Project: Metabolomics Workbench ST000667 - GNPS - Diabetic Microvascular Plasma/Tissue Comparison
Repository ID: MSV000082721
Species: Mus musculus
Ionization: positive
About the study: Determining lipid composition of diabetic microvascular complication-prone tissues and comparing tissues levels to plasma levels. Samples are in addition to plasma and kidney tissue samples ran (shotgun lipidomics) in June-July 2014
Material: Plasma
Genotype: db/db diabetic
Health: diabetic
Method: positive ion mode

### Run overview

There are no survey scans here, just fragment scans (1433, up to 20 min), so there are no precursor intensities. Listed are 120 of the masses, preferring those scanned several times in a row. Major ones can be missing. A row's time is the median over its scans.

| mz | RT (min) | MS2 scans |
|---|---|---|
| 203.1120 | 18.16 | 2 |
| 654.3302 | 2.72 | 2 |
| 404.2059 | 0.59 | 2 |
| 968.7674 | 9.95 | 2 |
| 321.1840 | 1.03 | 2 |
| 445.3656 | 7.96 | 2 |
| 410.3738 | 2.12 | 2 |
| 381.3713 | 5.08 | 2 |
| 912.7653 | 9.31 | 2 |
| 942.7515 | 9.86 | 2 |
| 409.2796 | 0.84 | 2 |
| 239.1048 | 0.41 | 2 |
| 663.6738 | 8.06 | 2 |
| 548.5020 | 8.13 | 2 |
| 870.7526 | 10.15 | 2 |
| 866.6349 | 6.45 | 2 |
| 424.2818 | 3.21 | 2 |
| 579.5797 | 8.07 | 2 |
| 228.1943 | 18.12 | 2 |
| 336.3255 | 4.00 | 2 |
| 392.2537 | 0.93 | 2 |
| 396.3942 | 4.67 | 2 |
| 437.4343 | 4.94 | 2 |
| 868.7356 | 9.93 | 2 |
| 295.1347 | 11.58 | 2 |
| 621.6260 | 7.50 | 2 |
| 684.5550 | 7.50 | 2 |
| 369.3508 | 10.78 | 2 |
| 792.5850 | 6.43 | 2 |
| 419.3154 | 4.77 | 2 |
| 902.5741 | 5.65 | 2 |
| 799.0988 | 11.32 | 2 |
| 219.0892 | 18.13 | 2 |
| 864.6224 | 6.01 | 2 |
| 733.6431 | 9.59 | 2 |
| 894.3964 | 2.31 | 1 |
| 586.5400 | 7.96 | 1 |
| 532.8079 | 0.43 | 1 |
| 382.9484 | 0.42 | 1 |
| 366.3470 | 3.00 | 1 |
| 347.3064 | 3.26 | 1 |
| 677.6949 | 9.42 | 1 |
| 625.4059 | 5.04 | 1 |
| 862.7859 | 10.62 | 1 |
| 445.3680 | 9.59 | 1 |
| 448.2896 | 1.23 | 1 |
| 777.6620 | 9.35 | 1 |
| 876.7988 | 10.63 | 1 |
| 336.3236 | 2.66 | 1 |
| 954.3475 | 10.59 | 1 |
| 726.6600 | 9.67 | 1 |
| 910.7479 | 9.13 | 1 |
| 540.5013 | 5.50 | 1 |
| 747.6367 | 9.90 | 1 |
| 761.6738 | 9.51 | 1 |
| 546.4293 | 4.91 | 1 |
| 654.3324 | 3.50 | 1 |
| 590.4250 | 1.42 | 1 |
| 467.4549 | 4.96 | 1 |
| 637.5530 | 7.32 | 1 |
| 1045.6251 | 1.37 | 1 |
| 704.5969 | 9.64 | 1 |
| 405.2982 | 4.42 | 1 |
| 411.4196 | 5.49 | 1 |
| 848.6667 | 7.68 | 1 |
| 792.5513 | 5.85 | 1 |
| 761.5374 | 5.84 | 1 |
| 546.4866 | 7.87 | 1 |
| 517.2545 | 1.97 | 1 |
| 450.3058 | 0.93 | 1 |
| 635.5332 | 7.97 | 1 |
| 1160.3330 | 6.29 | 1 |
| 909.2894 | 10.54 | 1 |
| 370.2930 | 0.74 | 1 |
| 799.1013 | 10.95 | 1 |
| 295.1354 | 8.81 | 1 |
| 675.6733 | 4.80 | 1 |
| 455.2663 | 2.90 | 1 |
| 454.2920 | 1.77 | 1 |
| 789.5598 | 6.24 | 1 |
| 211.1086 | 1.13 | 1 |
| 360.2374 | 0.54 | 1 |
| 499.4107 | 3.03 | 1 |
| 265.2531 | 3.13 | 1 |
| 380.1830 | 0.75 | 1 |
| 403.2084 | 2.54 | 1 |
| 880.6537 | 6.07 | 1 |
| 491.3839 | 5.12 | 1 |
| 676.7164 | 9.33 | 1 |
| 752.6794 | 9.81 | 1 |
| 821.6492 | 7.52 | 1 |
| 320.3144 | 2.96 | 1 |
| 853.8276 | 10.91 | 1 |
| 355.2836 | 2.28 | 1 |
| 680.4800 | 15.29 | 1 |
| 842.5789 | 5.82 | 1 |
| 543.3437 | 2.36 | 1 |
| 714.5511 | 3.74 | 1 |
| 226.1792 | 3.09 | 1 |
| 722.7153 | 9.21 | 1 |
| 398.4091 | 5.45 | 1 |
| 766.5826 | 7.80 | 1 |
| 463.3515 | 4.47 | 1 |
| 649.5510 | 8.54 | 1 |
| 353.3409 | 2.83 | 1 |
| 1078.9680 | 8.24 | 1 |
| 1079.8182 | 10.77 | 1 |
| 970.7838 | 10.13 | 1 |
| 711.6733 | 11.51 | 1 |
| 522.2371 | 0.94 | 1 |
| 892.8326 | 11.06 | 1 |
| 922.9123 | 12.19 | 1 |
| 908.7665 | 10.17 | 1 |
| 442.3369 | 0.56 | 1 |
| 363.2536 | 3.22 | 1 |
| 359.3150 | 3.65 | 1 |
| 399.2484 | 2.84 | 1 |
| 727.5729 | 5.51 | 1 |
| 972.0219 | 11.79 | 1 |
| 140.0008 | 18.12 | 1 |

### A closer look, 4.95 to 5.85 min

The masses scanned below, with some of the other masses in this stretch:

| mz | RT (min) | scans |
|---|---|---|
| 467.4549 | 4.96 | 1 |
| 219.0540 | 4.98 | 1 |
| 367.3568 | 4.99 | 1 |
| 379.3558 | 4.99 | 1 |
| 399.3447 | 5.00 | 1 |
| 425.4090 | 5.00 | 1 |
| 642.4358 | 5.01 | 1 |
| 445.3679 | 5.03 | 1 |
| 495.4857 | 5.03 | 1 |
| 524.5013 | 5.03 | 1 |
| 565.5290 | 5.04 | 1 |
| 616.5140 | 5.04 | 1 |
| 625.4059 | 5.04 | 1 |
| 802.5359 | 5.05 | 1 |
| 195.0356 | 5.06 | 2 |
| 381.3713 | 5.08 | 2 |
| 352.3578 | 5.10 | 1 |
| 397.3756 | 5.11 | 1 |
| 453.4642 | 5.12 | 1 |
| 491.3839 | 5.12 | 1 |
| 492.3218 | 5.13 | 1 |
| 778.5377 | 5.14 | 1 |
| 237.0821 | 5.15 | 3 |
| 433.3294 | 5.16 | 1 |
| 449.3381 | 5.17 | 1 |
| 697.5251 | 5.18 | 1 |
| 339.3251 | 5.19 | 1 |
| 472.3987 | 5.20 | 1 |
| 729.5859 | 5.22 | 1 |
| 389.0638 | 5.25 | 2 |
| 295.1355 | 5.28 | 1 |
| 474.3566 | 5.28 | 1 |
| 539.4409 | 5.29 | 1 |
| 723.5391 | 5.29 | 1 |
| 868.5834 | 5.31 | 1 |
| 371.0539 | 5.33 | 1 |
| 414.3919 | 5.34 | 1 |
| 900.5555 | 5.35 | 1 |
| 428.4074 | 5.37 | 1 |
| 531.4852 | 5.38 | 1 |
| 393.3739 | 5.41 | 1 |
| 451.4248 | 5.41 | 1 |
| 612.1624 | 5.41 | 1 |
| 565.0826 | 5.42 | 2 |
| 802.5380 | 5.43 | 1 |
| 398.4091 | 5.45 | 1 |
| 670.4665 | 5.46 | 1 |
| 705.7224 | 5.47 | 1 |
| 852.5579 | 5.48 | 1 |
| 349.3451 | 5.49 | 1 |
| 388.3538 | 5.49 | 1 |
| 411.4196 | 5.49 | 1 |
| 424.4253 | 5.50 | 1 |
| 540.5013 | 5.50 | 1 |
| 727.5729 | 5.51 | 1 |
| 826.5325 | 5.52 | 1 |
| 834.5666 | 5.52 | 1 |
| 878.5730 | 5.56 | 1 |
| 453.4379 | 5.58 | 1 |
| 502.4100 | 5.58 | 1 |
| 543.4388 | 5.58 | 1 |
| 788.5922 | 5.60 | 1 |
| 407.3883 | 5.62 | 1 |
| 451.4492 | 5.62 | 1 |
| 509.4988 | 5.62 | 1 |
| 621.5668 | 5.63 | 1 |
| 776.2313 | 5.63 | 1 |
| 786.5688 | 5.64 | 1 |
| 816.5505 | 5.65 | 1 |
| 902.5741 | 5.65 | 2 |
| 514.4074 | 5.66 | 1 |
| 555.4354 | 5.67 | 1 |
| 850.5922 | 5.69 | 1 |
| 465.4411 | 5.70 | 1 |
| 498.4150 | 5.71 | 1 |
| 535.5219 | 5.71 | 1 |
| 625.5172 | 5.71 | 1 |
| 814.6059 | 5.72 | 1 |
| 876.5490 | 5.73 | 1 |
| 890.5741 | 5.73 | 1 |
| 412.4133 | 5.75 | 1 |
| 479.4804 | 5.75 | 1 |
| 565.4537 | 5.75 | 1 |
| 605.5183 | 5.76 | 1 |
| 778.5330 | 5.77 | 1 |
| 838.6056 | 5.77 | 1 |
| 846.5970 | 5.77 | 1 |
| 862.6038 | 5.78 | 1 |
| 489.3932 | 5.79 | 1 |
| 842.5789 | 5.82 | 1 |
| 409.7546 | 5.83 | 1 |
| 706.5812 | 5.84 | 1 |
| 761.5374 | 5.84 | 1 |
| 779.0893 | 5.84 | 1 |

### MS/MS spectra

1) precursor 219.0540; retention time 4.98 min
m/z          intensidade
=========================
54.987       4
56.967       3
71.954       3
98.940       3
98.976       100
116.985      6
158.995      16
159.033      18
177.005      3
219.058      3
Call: Reads as metal adduct ion.

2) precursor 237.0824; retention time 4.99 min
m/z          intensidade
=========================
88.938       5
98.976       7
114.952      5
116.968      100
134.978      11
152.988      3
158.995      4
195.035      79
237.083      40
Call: Reads as inorganic or metal-containing ion.

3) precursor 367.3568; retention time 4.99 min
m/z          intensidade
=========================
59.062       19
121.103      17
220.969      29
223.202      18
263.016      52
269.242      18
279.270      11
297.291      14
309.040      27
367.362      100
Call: Unknown.

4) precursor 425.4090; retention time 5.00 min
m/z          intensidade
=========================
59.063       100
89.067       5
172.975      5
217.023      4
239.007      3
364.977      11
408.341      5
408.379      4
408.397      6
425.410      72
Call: Ion formula probably C26H53N2O2+. Another ion of the same compound would help confirm this. Much of the strong signal is not assigned to this ion.

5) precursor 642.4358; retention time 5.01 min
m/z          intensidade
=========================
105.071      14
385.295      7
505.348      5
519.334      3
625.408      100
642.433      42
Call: Ion formula probably C38H60NO7+.
Chance of each structure for C38H56O7 [M+NH4]+:
- CCCCCCCCCCCCCCCC(=O)OCC(O)C1OC(c2ccc(C)cc2)OC2COC(c3ccc(C)cc3)OC21 (in silico) (0.10)
- other (0.90)
Annotated peaks:
- 642.433 precursor
- 625.408 C38H57O7+ (NH3 lost)
- 385.295 C22H41O5+
- 105.071 C8H9+

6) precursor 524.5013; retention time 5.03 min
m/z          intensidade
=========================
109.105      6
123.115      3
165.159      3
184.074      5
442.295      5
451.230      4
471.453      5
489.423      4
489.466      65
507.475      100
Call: Neutral losses: NH3 to 507.475, H2O + NH3 to 489.466. Ranked ion formulas (unconfirmed): C33H66NO3+ 0.92. Under C33H66NO3+: peaks explained: 507.475 C33H63O3+, 489.466 C33H61O2+.

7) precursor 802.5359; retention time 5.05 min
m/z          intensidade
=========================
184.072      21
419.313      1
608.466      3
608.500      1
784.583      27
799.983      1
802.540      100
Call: PC 38:8, C46H76NO8P, [M+H]+; phosphatidylcholine by its class-specific fragments.
Annotated peaks:
- 802.540 precursor
- 184.072 C5H15NO4P+

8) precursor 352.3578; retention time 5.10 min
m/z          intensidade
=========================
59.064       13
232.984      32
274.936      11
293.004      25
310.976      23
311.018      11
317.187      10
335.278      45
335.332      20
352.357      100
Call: Ion formula probably C23H46NO+. A better scan would help confirm this.

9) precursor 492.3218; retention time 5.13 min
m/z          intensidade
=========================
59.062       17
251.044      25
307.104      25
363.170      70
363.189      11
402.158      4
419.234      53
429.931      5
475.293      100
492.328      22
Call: Ranked ion formulas (unconfirmed): C30H42N3O3+ 0.39.

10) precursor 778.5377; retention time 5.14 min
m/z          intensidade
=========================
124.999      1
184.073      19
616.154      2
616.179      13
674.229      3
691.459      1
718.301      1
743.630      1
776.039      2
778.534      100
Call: Lipid: PC 36:6 (C44H76NO8P, [M+H]+). Only the total of carbons and double bonds is known.
Annotated peaks:
- 778.534 precursor
- 184.073 C5H15NO4P+

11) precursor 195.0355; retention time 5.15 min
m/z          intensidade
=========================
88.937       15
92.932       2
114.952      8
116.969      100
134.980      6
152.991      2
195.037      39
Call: Reads as inorganic or metal-containing ion.

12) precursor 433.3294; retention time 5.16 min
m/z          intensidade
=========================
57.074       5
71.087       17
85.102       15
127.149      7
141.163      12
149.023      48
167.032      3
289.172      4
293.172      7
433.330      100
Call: C27H45O4+; most likely C27H44O4 as [M+H]+. No structure assigned. A better scan would help confirm this.
Chance of each structure for C27H44O4 [M+H]+:
- 2-O-decyl 1-O-nonyl benzene-1,2-dicarboxylate, CCCCCCCCCCOC(=O)c1ccccc1C(=O)OCCCCCCCCC (0.06)
- C=CC(C)(C)OC(=O)C(C)C1CCC2C3C(O)CC4CC(O)CCC4(C)C3CCC12C (0.04)
- other (0.90)
Annotated peaks:
- 433.330 precursor
- 149.023 C8H5O3+
- 127.149 C9H19+

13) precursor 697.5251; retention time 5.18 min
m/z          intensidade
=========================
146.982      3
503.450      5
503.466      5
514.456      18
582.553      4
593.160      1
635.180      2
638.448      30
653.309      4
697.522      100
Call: Ion formula probably C37H75N2NaO6P+. A better scan would help confirm this.

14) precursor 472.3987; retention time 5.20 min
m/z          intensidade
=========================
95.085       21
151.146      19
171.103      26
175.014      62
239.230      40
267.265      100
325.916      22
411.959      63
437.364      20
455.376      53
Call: Neutral losses: H2O + NH3 to 437.364. Fragments with one fitting formula: 95.085 C7H11+.

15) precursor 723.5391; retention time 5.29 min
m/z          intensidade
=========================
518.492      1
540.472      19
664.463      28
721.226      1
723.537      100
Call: Ion formula probably C39H77N2NaO6P+. A better scan would help confirm this.

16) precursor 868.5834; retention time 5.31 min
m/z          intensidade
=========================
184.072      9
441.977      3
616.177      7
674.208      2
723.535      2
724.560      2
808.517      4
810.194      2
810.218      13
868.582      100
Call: Formula only (level 4): ion C51H83NO8P+; adduct uncertain.
Annotated peaks:
- 868.582 precursor

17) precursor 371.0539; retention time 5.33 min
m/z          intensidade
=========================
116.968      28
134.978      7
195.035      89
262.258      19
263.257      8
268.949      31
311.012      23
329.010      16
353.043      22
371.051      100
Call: Reads as metal adduct ion. A better scan would help confirm this.

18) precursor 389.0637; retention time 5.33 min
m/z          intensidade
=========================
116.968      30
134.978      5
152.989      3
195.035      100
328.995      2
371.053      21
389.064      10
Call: Possibly a dimer of the ion at 195.035. Neutral losses: H2O to 371.053.

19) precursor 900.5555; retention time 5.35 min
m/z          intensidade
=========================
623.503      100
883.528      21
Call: A weak lead: PI 38:6, C47H79O13P, [M+NH4]+.

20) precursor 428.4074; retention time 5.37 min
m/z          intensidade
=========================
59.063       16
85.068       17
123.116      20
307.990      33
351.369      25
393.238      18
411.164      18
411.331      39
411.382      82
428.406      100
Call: Neutral losses: NH3 to 411.382.

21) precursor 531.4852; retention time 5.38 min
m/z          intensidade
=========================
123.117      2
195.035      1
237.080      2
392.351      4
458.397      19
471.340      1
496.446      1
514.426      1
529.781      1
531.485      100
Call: Fragments with one fitting formula: 123.117 C9H15+. Ranked ion formulas (unconfirmed): C34H63N2O2+ 0.27.

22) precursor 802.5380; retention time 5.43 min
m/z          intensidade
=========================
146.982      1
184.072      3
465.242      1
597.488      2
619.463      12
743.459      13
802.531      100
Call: Likely the lipid PC 36:5 (C44H78NO8P, [M+Na]+).
Annotated peaks:
- 802.531 precursor
- 743.459 C41H69NaO8P+ (C3H9N lost)
- 146.982 C2H5NaO4P+

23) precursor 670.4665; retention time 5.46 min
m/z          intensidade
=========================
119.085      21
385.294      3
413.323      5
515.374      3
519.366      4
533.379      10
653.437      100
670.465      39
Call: C40H64NO7+; most likely C40H60O7 as [M+NH4]+. No structure assigned.
Annotated peaks:
- 670.465 precursor
- 653.437 C40H61O7+ (NH3 lost)
- 119.085 C9H11+

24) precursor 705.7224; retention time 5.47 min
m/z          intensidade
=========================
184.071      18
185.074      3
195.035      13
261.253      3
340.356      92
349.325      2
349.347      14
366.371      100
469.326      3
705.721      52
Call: Ranked ion formulas (unconfirmed): C46H93N2O2+ 0.53. Top candidate: [M+H]+ of C46H92N2O2. Under C46H93N2O2+: fragments: 366.371 C24H48NO+, 349.347 C24H45O+, 340.356 C22H46NO+.

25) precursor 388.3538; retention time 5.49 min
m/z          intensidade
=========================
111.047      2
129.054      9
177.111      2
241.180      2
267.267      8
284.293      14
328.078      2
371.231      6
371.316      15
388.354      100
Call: Composition C24H47NNaO+; not identified further. Another ion of the same compound would help confirm this.

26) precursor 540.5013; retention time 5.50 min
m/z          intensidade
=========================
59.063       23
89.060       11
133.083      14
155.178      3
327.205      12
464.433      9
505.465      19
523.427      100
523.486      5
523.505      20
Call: Neutral losses: H2O + NH3 to 505.465. Fragments with one fitting formula: 89.060 C4H9O2+.

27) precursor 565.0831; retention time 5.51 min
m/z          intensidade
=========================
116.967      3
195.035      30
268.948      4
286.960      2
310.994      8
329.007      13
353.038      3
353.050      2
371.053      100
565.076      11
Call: Ranked ion formulas (unconfirmed): C27H22N2O8PS+ 0.10.

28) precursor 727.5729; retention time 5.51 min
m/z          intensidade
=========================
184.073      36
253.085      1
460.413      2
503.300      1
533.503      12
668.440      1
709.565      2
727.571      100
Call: [M+H]+ of SM 36:3;O2, C41H79N2O6P (rule-based lipid annotation).
Annotated peaks:
- 727.571 precursor
- 709.565 C41H78N2O5P+ (H2O lost)
- 460.413 C30H54NO2+
- 184.073 C5H15NO4P+

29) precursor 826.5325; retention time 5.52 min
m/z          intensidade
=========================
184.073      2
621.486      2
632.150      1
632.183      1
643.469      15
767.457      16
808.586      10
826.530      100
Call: Composition C46H78NNaO8P+; not identified further. A better scan would help confirm this.

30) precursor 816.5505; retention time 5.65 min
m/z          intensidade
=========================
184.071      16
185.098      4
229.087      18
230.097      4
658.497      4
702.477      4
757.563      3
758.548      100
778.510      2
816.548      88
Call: Ion formula probably C47H79NO8P+.
Annotated peaks:
- 816.548 precursor
- 758.548 C45H77NO6P+ (C2H2O2 lost)
- 229.087 C14H13O3+

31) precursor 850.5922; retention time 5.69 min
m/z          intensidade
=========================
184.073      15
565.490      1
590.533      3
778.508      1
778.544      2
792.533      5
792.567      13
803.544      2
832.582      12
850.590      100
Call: Likely the lipid PC 40:6;O (C48H84NO9P, [M+H]+).
Annotated peaks:
- 850.590 precursor
- 832.582 C48H83NO8P+ (H2O lost)
- 803.544 C46H78NO8P+•
- 792.567 C46H81O8P+•
- 792.533 C45H77O9P+•
- 590.533 C34H72NO6+
- 184.073 C5H15NO4P+

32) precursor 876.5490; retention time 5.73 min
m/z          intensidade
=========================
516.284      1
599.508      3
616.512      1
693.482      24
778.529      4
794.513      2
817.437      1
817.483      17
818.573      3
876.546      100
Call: C50H80NNaO8P+; most likely C50H80NO8P as [M+Na]+. No structure assigned.
Annotated peaks:
- 876.546 precursor
- 817.483 C47H71NaO8P+ (C3H9N lost)
- 516.284 C27H44NNaO5P+

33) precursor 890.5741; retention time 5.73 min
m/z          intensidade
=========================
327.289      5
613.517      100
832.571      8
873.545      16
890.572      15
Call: Lipid: PI 37:4 (C46H81O13P, [M+NH4]+). Sum composition; the individual chains are not resolved.
Annotated peaks:
- 890.572 precursor
- 873.545 C46H82O13P+ (NH3 lost)
- 832.571 C44H83NO11P+ (C2H2O2 lost)
- 613.517 C40H69O4+
- 327.289 C20H39O3+

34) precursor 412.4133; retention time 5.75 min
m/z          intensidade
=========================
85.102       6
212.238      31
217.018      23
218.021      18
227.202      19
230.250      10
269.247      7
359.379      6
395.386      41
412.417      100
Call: Ion formula probably C26H54NO2+.
Annotated peaks:
- 412.417 precursor
- 395.386 C26H51O2+ (NH3 lost)
- 269.247 C17H33O2+ (C9H21N lost)
- 227.202 C14H27O2+ (C12H27N lost)
- 212.238 C14H30N+
- 85.102 C6H13+

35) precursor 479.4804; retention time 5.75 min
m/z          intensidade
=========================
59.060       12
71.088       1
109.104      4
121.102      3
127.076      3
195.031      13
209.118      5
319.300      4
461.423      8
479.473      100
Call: Fragments with one fitting formula: 127.076 C7H11O2+, 59.060 C2H7N2+.

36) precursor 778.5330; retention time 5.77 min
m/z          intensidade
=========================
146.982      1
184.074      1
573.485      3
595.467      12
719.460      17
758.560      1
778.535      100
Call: Ion formula probably C42H78NNaO8P+.
Annotated peaks:
- 778.535 precursor
- 719.460 C39H69NaO8P+ (C3H9N lost)
- 146.982 C2H5NaO4P+

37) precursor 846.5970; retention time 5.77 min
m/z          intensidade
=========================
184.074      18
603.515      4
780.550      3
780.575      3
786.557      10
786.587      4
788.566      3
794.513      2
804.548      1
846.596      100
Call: Ion formula probably C49H85NO8P+.
Annotated peaks:
- 846.596 precursor
- 786.557 C47H79O7P+•
- 780.550 C44H79NO8P+ (C5H6 lost)
- 184.074 C5H15NO4P+

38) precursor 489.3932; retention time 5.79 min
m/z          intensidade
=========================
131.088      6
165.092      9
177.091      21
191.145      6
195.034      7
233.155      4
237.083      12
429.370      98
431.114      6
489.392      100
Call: Ion formula probably C31H53O4+. A better scan would help confirm this.
Annotated peaks:
- 489.392 precursor
- 429.370 C29H49O2+ (C2H4O2 lost)
- 233.155 C15H21O2+
- 177.091 C11H13O2+
- 165.092 C10H13O2+

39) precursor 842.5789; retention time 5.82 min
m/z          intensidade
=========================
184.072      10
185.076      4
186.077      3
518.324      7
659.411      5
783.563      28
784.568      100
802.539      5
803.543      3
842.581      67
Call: Ion formula probably C50H76N5O6+. Another ion of the same compound would help confirm this.

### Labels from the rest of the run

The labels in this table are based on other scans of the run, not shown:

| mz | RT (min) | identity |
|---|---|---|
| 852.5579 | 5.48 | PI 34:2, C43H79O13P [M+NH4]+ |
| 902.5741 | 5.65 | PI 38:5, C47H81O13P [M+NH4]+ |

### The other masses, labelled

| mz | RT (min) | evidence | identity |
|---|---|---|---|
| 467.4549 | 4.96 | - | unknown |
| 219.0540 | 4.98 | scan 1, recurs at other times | probably a metal adduct ion (perhaps background, or a peak's tail) |
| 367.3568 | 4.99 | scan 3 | unknown |
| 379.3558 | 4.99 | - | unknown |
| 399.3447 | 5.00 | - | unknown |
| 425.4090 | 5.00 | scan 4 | tentatively C26H53N2O2+ (the spectrum may be mixed) |
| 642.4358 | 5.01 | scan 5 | tentatively C38H60NO7+ |
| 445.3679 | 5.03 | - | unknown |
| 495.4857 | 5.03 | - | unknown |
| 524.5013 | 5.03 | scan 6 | unknown |
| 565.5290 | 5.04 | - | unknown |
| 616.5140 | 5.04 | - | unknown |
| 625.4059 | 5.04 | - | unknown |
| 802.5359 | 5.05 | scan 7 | PC 38:8, C46H76NO8P [M+H]+ |
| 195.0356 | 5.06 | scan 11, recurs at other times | probably an inorganic or metal-containing ion (perhaps background, or a peak's tail) |
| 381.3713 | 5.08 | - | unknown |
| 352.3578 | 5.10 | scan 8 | tentatively C23H46NO+ |
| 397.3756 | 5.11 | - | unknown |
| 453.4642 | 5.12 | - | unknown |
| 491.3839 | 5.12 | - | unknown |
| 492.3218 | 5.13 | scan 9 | unknown |
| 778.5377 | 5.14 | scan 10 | PC 36:6, C44H76NO8P [M+H]+ |
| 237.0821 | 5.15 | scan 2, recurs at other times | probably an inorganic or metal-containing ion (perhaps background, or a peak's tail) |
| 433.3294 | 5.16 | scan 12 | probably C27H44O4 [M+H]+ |
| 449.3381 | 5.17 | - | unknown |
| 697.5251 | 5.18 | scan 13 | tentatively C37H75N2NaO6P+ |
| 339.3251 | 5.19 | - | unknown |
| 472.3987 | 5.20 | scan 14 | unknown |
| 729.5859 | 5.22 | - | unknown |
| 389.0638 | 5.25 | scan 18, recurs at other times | unknown (perhaps background, or a peak's tail) |
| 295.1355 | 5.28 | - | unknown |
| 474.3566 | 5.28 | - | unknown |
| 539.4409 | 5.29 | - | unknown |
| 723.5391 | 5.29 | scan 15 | tentatively C39H77N2NaO6P+ |
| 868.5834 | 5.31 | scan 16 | C51H83NO8P+ |
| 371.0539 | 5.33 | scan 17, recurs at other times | probably a metal adduct ion (perhaps background, or a peak's tail) |
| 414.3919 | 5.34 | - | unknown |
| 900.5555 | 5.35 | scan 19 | tentatively PI 38:6, C47H79O13P [M+NH4]+ |
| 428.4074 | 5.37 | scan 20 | unknown |
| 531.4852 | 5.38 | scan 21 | unknown |
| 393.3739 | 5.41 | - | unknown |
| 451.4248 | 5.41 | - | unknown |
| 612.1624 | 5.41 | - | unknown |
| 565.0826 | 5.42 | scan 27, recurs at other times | unknown (perhaps background, or a peak's tail) |
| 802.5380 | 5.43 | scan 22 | likely PC 36:5, C44H78NO8P [M+Na]+ |
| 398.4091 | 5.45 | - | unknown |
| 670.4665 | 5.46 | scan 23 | probably C40H60O7 [M+NH4]+ |
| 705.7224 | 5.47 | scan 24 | unknown |
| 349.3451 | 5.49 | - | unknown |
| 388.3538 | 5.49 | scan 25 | probably C24H47NNaO+ |
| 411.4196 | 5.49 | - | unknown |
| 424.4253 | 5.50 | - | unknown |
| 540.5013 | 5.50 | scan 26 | unknown |
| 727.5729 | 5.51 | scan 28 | SM 36:3;O2, C41H79N2O6P [M+H]+ |
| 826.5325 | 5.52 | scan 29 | probably C46H78NNaO8P+ |
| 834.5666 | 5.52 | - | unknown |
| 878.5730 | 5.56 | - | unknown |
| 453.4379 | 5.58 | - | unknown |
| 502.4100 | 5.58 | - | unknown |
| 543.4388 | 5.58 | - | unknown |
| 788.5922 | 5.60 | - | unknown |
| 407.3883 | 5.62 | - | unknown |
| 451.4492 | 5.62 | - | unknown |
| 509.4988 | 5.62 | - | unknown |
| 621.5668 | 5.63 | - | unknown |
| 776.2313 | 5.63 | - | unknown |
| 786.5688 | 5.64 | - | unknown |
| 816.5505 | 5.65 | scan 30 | tentatively C47H79NO8P+ |
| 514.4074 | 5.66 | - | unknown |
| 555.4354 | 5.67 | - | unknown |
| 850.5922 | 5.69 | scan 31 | likely PC 40:6;O, C48H84NO9P [M+H]+ |
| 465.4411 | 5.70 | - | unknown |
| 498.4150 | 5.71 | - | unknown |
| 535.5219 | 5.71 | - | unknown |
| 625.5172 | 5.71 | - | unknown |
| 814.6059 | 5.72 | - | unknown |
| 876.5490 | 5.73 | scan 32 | probably C50H80NO8P [M+Na]+ |
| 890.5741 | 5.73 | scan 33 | PI 37:4, C46H81O13P [M+NH4]+ |
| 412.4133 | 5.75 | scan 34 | tentatively C26H54NO2+ |
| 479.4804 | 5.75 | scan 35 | unknown |
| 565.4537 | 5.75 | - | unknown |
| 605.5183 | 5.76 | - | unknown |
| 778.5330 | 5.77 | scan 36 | tentatively C42H78NNaO8P+ |
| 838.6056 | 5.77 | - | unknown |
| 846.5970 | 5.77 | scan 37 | tentatively C49H85NO8P+ |
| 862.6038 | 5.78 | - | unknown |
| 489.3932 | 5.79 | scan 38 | tentatively C31H53O4+ |
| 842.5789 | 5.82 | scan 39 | tentatively C50H76N5O6+ |
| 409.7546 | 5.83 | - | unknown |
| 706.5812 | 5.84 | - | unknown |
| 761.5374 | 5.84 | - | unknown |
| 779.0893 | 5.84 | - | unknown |